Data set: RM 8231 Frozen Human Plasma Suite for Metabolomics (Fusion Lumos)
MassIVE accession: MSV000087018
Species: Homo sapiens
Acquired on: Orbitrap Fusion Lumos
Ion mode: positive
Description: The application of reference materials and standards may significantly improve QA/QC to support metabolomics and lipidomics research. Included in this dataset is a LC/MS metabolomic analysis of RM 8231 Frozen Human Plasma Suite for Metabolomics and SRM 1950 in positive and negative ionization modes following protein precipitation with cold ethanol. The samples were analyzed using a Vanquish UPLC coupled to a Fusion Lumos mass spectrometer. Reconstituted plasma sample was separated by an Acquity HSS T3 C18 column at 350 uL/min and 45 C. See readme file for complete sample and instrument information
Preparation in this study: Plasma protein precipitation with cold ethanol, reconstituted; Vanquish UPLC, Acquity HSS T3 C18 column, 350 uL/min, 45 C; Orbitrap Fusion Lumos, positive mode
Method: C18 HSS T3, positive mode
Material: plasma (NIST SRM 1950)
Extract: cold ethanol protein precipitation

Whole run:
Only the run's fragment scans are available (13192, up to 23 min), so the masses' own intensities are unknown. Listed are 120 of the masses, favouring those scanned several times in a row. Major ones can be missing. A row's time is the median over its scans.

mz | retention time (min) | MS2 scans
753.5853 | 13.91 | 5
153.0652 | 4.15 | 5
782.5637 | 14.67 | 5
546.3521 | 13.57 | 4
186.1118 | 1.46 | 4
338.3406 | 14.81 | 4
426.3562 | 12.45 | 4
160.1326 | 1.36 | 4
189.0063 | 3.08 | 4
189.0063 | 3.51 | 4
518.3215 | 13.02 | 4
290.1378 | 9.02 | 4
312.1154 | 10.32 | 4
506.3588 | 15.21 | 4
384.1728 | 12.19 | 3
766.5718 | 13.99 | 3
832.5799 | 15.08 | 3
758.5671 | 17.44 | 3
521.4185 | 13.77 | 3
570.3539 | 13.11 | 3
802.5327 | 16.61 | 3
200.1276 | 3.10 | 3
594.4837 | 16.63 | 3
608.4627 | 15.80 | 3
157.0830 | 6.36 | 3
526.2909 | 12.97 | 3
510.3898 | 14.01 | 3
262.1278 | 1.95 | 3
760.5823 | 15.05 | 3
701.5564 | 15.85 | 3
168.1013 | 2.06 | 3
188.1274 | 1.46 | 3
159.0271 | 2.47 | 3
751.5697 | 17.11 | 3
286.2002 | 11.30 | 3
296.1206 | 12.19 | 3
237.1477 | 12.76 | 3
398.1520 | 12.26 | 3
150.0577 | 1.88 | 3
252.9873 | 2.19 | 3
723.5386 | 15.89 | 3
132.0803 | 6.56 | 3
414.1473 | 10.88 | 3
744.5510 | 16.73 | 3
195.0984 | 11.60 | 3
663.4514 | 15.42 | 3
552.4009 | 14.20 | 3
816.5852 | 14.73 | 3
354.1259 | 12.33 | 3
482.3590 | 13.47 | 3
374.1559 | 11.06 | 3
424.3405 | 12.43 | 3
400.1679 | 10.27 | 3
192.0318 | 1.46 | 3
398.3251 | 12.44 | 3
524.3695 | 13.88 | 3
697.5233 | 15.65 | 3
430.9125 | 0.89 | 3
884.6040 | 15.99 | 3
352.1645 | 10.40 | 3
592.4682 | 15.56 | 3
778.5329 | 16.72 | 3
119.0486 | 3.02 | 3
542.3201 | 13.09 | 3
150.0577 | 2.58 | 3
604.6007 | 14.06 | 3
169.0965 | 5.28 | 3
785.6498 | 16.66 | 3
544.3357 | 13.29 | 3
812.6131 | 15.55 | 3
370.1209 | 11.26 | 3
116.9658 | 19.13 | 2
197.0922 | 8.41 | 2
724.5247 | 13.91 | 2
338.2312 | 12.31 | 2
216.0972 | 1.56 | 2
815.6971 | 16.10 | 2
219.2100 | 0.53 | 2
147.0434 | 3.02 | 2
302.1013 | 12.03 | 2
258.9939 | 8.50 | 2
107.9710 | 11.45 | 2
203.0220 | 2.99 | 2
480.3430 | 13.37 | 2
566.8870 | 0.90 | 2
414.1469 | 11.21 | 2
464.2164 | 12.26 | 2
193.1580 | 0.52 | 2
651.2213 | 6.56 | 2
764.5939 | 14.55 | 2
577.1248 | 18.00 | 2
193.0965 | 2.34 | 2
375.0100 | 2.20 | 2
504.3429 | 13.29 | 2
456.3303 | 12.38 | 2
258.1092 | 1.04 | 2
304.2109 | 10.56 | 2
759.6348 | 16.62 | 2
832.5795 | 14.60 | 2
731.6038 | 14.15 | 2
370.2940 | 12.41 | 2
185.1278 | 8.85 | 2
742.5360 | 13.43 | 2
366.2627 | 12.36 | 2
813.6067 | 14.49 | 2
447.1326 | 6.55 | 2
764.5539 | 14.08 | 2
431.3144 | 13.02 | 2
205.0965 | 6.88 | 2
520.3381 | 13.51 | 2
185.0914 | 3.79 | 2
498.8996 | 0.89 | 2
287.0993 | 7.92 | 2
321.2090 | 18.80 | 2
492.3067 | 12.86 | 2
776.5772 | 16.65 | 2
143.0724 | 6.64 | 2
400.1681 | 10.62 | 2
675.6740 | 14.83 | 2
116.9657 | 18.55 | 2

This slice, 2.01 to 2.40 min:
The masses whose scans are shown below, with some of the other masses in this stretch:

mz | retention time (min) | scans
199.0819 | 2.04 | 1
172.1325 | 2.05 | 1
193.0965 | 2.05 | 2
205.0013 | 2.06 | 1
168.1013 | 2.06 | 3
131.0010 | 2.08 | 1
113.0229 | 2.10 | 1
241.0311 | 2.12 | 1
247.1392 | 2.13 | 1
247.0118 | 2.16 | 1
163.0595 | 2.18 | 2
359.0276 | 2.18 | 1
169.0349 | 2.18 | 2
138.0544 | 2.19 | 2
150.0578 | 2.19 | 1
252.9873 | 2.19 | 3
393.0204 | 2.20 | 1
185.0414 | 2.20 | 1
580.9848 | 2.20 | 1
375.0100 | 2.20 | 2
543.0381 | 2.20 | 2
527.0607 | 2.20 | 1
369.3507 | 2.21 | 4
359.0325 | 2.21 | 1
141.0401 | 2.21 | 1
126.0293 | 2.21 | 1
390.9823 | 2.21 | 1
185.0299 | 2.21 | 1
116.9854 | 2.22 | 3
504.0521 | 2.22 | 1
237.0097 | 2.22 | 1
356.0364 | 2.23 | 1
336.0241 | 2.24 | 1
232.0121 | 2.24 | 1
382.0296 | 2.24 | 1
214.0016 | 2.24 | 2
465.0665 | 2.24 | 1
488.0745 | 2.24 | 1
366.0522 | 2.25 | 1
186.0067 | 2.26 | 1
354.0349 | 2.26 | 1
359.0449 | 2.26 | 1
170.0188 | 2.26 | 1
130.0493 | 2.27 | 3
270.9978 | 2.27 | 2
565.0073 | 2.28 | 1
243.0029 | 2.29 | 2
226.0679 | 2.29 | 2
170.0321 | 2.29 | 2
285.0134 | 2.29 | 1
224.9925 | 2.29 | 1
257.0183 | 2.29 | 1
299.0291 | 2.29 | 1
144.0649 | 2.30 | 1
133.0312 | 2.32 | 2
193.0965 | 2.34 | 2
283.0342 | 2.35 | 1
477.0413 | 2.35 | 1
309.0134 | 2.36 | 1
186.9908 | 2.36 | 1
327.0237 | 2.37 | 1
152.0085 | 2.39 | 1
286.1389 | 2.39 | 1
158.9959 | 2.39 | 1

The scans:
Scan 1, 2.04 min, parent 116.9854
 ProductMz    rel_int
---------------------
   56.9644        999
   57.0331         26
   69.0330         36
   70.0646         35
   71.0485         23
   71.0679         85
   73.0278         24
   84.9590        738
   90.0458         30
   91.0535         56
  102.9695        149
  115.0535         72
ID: Reads as inorganic or metal-containing ion.

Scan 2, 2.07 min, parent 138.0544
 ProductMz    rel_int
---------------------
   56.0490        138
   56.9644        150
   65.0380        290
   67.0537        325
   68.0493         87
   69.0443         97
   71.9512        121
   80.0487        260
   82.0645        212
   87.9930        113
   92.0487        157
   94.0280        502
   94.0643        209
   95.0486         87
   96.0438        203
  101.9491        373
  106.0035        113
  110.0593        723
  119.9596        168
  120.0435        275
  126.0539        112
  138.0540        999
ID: Tentatively 1-(2-hydroxyethyl)pyrrole-2-carboxylic acid, O=C(O)c1cccn1CCO or a related isomer (C7H9NO3, [M+H-H2O]+).
Ranked candidates:
27% 1-(2-hydroxyethyl)pyrrole-2-carboxylic acid, O=C(O)c1cccn1CCO as [M+H-H2O]+
3% 4,5-dihydro-1H-pyrano[3,4-b]pyrrol-7-one, O=C1OCCc2cc[nH]c21 as [M+H]+
70% none of these
Assigned peaks:
m/z 138.0540 precursor
m/z 120.0435 C7H6NO+
m/z 110.0593 C6H8NO+
m/z 96.0438 C5H6NO+
m/z 95.0486 C6H7O+
m/z 94.0643 C6H8N+
m/z 94.0280 C5H4NO+
m/z 92.0487 C6H6N+
m/z 82.0645 C5H8N+
m/z 80.0487 C5H6N+
m/z 68.0493 C4H6N+
m/z 67.0537 C5H7+
m/z 65.0380 C5H5+
m/z 56.0490 C3H6N+

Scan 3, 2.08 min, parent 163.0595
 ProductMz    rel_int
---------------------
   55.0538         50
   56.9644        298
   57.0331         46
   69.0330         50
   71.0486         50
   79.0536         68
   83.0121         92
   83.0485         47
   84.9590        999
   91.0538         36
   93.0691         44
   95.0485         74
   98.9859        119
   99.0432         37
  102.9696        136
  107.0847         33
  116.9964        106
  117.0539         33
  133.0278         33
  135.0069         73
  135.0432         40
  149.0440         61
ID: Best ion formula, uncertain: C6H11O5+. Some main peaks are unassigned, so the spectrum may be mixed.

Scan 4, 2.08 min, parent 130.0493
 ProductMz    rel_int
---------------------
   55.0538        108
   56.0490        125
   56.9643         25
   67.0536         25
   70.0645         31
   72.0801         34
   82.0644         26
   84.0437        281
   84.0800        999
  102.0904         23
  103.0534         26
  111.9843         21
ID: Ion C5H8NO3+, likely [M+H]+ of C5H7NO3; structure open. Some main peaks are unassigned, so the spectrum may be mixed.

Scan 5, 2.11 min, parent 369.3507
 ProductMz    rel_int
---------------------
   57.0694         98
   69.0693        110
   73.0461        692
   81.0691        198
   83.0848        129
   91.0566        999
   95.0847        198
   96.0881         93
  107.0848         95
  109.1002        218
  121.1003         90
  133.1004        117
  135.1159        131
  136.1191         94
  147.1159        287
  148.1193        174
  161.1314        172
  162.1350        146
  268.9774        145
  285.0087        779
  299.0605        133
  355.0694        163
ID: Best ion formula, uncertain: C27H45+. A better scan would help confirm this. Some main peaks are unassigned, so the spectrum may be mixed.

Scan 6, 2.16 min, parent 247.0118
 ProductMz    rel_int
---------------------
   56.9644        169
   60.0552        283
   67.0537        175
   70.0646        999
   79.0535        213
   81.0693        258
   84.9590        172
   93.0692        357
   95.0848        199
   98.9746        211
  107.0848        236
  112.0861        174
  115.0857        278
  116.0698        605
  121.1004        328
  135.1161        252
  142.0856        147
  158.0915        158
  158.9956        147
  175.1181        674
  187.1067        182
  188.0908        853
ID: Losses from the precursor: C6H10O5 to 84.9590. Low-mass fragments fit 67.0537 C5H7+.

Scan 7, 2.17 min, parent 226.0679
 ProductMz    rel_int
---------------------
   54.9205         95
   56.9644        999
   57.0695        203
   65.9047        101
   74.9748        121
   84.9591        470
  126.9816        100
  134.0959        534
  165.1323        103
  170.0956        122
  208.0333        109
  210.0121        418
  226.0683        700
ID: Composition C8H13NNaO5+; not identified further. This ion alone may not settle the call.

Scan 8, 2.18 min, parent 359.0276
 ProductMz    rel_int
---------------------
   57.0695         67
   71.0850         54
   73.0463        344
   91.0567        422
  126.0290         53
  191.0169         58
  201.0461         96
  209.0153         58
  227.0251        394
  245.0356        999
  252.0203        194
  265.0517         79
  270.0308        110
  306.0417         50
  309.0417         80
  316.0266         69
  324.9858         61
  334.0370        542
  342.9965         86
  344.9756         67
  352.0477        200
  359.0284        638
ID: Low-mass fragments fit 71.0850 C5H11+, 57.0695 C4H9+.

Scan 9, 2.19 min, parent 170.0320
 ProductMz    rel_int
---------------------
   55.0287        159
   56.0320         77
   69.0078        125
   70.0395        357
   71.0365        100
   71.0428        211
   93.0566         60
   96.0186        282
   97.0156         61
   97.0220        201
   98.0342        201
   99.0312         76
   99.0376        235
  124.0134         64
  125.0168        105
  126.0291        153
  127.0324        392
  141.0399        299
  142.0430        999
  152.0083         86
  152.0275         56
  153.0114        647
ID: Low-mass fragments fit 98.0342 C3H4N3O+, 96.0186 C3H2N3O+, 70.0395 C2H4N3+, 69.0078 C2HN2O+, 55.0287 C2H3N2+.

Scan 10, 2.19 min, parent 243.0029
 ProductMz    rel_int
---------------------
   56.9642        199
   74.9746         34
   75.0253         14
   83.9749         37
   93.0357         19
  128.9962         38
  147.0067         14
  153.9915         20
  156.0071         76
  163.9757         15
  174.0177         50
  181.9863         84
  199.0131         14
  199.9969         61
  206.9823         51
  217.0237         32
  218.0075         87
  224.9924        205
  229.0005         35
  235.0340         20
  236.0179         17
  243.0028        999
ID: Reads as calcium adduct ion (CaC5H7N4O5+).

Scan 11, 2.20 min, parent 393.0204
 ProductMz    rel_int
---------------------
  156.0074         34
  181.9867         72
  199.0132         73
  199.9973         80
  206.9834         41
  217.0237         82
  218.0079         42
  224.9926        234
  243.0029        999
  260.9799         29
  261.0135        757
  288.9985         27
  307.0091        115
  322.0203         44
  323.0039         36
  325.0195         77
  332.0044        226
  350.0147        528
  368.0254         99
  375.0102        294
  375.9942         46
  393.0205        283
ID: Reads as metal adduct ion.

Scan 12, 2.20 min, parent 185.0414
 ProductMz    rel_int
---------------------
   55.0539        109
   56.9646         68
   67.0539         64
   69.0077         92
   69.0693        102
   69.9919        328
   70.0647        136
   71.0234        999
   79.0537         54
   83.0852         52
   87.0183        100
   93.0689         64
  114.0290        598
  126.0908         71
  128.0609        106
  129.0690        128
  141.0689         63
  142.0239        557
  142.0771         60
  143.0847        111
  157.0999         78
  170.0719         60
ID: Low-mass fragments fit 69.0077 C2HN2O+, 55.0539 C4H7+.

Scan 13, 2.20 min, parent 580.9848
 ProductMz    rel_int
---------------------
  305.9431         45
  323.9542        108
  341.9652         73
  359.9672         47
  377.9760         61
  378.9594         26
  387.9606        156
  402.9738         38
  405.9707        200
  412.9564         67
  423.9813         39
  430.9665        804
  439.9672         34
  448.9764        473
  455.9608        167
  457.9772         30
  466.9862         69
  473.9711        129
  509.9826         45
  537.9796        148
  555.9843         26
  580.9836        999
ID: Reads as inorganic or metal-containing ion.

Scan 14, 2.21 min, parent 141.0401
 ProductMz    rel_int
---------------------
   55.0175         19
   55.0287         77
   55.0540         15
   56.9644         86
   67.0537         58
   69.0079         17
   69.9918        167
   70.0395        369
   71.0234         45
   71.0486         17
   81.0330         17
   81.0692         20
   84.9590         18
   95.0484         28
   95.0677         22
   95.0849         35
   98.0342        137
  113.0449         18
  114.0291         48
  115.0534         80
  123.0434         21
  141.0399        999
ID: Composition C4H5N4O2+; not identified further. May be an in-source fragment.
Assigned peaks:
m/z 141.0399 precursor
m/z 114.0291 C3H4N3O2+
m/z 98.0342 C3H4N3O+
m/z 71.0234 C2H3N2O+
m/z 69.9918 C2NO2+
m/z 69.0079 C2HN2O+
m/z 55.0287 C2H3N2+

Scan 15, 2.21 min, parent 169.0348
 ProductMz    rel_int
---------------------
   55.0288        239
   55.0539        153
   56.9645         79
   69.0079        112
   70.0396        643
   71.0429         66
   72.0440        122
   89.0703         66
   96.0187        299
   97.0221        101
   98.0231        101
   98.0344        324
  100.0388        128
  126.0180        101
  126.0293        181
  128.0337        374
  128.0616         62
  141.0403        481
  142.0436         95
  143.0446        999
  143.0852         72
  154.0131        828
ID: Best ion formula, uncertain: C5H5N4O3+.

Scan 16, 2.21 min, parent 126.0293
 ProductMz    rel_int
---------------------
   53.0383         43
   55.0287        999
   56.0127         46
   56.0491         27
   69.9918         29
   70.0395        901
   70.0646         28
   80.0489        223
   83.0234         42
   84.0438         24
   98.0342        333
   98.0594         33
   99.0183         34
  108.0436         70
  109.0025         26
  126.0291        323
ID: Composition C4H4N3O2+; not identified further. May be an in-source fragment.
Assigned peaks:
m/z 126.0291 precursor
m/z 98.0342 C3H4N3O+
m/z 83.0234 C3H3N2O+
m/z 56.0127 C2H2NO+
m/z 55.0287 C2H3N2+

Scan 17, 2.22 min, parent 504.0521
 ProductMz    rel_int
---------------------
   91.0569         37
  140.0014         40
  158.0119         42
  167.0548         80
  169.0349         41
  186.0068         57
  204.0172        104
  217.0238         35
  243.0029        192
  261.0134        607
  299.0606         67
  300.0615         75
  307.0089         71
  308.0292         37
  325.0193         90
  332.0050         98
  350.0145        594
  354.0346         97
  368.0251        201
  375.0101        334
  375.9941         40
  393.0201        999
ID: Reads as siloxane background ion. A better scan would help confirm this.

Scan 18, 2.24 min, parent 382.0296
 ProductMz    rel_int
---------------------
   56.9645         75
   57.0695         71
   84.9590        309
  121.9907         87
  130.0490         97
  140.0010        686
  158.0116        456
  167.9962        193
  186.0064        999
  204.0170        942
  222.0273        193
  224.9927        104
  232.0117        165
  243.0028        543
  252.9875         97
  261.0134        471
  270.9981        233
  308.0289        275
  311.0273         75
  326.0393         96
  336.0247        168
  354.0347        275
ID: Losses from the precursor: CO to 354.0347, C2H2O3 to 308.0289. Low-mass fragments fit 130.0490 C5H8NO3+, 57.0695 C4H9+.

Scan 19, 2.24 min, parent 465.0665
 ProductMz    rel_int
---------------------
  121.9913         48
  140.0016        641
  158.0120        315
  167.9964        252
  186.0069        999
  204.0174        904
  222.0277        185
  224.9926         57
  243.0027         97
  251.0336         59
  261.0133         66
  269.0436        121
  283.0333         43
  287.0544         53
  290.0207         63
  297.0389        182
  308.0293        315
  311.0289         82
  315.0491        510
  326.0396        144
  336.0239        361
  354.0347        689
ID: Losses from the precursor: C5H7NO3 to 336.0239.

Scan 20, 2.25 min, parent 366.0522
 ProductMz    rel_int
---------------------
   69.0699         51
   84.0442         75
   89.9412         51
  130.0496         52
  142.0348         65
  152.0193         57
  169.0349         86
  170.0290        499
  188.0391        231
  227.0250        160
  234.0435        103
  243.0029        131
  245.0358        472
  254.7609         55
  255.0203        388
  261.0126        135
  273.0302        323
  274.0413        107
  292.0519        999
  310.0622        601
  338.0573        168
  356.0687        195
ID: Losses from the precursor: CO to 338.0573, C2H2O3 to 292.0519. Low-mass fragments fit 84.0442 C4H6NO+, 69.0699 C5H9+.

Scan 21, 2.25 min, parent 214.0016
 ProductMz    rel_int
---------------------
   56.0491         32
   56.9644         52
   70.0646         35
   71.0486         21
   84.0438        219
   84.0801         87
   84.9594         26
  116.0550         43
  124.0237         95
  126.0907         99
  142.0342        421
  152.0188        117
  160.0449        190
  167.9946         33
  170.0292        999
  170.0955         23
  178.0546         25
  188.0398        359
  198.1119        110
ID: Reads as calcium adduct ion (CaC6H8NO5+). A better scan would help confirm this.

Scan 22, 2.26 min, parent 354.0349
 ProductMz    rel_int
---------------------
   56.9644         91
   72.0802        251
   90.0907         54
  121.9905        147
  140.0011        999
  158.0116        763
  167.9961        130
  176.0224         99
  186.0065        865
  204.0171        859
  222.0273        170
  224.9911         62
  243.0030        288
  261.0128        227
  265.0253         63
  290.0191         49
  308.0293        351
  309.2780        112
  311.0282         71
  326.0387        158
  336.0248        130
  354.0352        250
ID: Losses from the precursor: CO to 326.0387, CH2O2 to 308.0293. Low-mass fragments fit 90.0907 C4H12NO+, 72.0802 C4H10N+.

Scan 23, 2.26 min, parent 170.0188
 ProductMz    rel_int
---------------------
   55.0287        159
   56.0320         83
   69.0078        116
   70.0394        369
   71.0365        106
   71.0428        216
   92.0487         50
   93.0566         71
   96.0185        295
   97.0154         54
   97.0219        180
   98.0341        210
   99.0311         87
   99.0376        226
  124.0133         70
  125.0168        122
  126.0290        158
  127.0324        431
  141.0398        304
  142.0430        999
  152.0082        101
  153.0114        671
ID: Best ion formula, uncertain: C5H4N3O4+. May be an in-source fragment. Some main peaks are unassigned, so the spectrum may be mixed.

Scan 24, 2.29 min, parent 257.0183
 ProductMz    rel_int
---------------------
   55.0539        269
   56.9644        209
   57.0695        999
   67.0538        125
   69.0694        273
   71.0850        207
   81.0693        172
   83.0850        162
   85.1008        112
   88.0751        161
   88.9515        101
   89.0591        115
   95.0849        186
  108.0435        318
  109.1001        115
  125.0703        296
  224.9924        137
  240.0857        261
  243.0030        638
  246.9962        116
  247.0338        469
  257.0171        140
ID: Losses from the precursor: CH4O to 224.9924. Low-mass fragments fit 55.0539 C4H7+.

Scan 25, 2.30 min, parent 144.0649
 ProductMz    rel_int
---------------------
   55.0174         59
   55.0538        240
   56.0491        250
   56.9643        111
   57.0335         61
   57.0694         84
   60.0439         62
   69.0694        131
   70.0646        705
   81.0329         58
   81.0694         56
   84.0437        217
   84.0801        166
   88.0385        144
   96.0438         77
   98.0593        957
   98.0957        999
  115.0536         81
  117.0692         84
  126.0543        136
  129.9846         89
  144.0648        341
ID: Composition C6H10NO3+; not identified further.
Assigned peaks:
m/z 144.0648 precursor
m/z 126.0543 C6H8NO2+
m/z 98.0593 C5H8NO+
m/z 96.0438 C5H6NO+
m/z 88.0385 C3H6NO2+
m/z 84.0437 C4H6NO+
m/z 81.0329 C5H5O+
m/z 70.0646 C4H8N+
m/z 69.0694 C5H9+
m/z 60.0439 C2H6NO+
m/z 57.0694 C4H9+
m/z 57.0335 C3H5O+
m/z 56.0491 C3H6N+
m/z 55.0538 C4H7+
m/z 55.0174 C3H3O+

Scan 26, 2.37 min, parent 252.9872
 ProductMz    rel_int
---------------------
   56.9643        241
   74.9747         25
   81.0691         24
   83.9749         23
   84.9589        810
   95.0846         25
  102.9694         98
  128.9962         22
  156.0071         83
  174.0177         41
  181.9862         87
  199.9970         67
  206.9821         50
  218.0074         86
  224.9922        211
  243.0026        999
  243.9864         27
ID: Reads as calcium adduct ion (CaC6H5N4O5+).

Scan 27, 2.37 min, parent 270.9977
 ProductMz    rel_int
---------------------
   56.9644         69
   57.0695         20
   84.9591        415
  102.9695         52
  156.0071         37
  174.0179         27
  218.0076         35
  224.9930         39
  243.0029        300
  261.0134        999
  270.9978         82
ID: Reads as calcium adduct ion (CaC6H7N4O6+).

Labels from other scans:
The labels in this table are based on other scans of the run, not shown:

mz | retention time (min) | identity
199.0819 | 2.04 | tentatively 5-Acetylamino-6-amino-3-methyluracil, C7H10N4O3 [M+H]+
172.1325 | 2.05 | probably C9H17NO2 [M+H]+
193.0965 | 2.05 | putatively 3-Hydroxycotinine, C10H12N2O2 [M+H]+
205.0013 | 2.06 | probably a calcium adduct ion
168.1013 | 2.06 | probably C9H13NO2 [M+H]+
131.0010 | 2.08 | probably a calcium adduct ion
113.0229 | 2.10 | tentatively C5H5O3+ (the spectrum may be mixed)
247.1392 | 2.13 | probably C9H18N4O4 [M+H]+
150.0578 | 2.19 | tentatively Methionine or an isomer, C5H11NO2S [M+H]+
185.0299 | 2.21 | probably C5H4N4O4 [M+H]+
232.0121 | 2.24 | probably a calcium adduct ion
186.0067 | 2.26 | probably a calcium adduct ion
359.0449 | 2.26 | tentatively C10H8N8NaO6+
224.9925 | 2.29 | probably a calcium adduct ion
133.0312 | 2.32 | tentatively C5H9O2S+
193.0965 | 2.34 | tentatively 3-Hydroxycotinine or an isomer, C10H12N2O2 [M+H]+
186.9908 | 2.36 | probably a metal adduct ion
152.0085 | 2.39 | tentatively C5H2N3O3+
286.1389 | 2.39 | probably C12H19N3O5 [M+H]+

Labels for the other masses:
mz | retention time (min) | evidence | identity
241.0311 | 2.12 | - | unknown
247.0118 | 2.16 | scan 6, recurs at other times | unknown (perhaps background, or a peak's tail)
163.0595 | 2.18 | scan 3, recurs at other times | tentatively C6H11O5+ (the spectrum may be mixed) (perhaps background, or a peak's tail)
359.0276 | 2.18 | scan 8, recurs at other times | unknown (perhaps background, or a peak's tail)
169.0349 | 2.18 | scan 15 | tentatively C5H5N4O3+
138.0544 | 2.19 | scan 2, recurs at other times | tentatively 1-(2-hydroxyethyl)pyrrole-2-carboxylic acid or an isomer, C7H9NO3 [M+H-H2O]+ (perhaps background, or a peak's tail)
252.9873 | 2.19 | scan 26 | probably a calcium adduct ion
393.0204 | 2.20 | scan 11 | probably a metal adduct ion
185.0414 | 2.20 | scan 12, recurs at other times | unknown (perhaps background, or a peak's tail)
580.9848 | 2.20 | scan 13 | probably an inorganic or metal-containing ion
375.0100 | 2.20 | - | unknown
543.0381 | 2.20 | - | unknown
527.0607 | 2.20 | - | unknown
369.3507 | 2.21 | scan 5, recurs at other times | tentatively C27H45+ (the spectrum may be mixed) (perhaps background, or a peak's tail)
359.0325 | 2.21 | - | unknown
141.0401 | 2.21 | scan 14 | C4H5N4O2+
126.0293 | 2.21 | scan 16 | C4H4N3O2+
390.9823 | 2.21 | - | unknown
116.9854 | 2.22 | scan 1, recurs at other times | probably an inorganic or metal-containing ion (perhaps background, or a peak's tail)
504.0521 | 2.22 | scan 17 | probably a siloxane background ion
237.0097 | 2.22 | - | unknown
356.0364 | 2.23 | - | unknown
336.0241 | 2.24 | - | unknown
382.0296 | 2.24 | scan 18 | unknown
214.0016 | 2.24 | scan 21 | probably a calcium adduct ion
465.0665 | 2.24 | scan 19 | unknown
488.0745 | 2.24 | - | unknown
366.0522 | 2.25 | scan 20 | unknown
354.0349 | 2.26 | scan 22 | unknown
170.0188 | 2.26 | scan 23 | tentatively C5H4N3O4+ (the spectrum may be mixed)
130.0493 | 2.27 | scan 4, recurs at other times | probably C5H7NO3 [M+H]+ (the spectrum may be mixed) (perhaps background, or a peak's tail)
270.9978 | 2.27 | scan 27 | probably a calcium adduct ion
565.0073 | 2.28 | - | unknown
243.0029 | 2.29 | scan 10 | probably a calcium adduct ion
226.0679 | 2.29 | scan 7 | probably C8H13NNaO5+
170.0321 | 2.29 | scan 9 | unknown
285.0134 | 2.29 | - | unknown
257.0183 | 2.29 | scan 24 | unknown
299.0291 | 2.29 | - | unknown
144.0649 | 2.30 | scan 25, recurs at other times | C6H10NO3+ (perhaps background, or a peak's tail)
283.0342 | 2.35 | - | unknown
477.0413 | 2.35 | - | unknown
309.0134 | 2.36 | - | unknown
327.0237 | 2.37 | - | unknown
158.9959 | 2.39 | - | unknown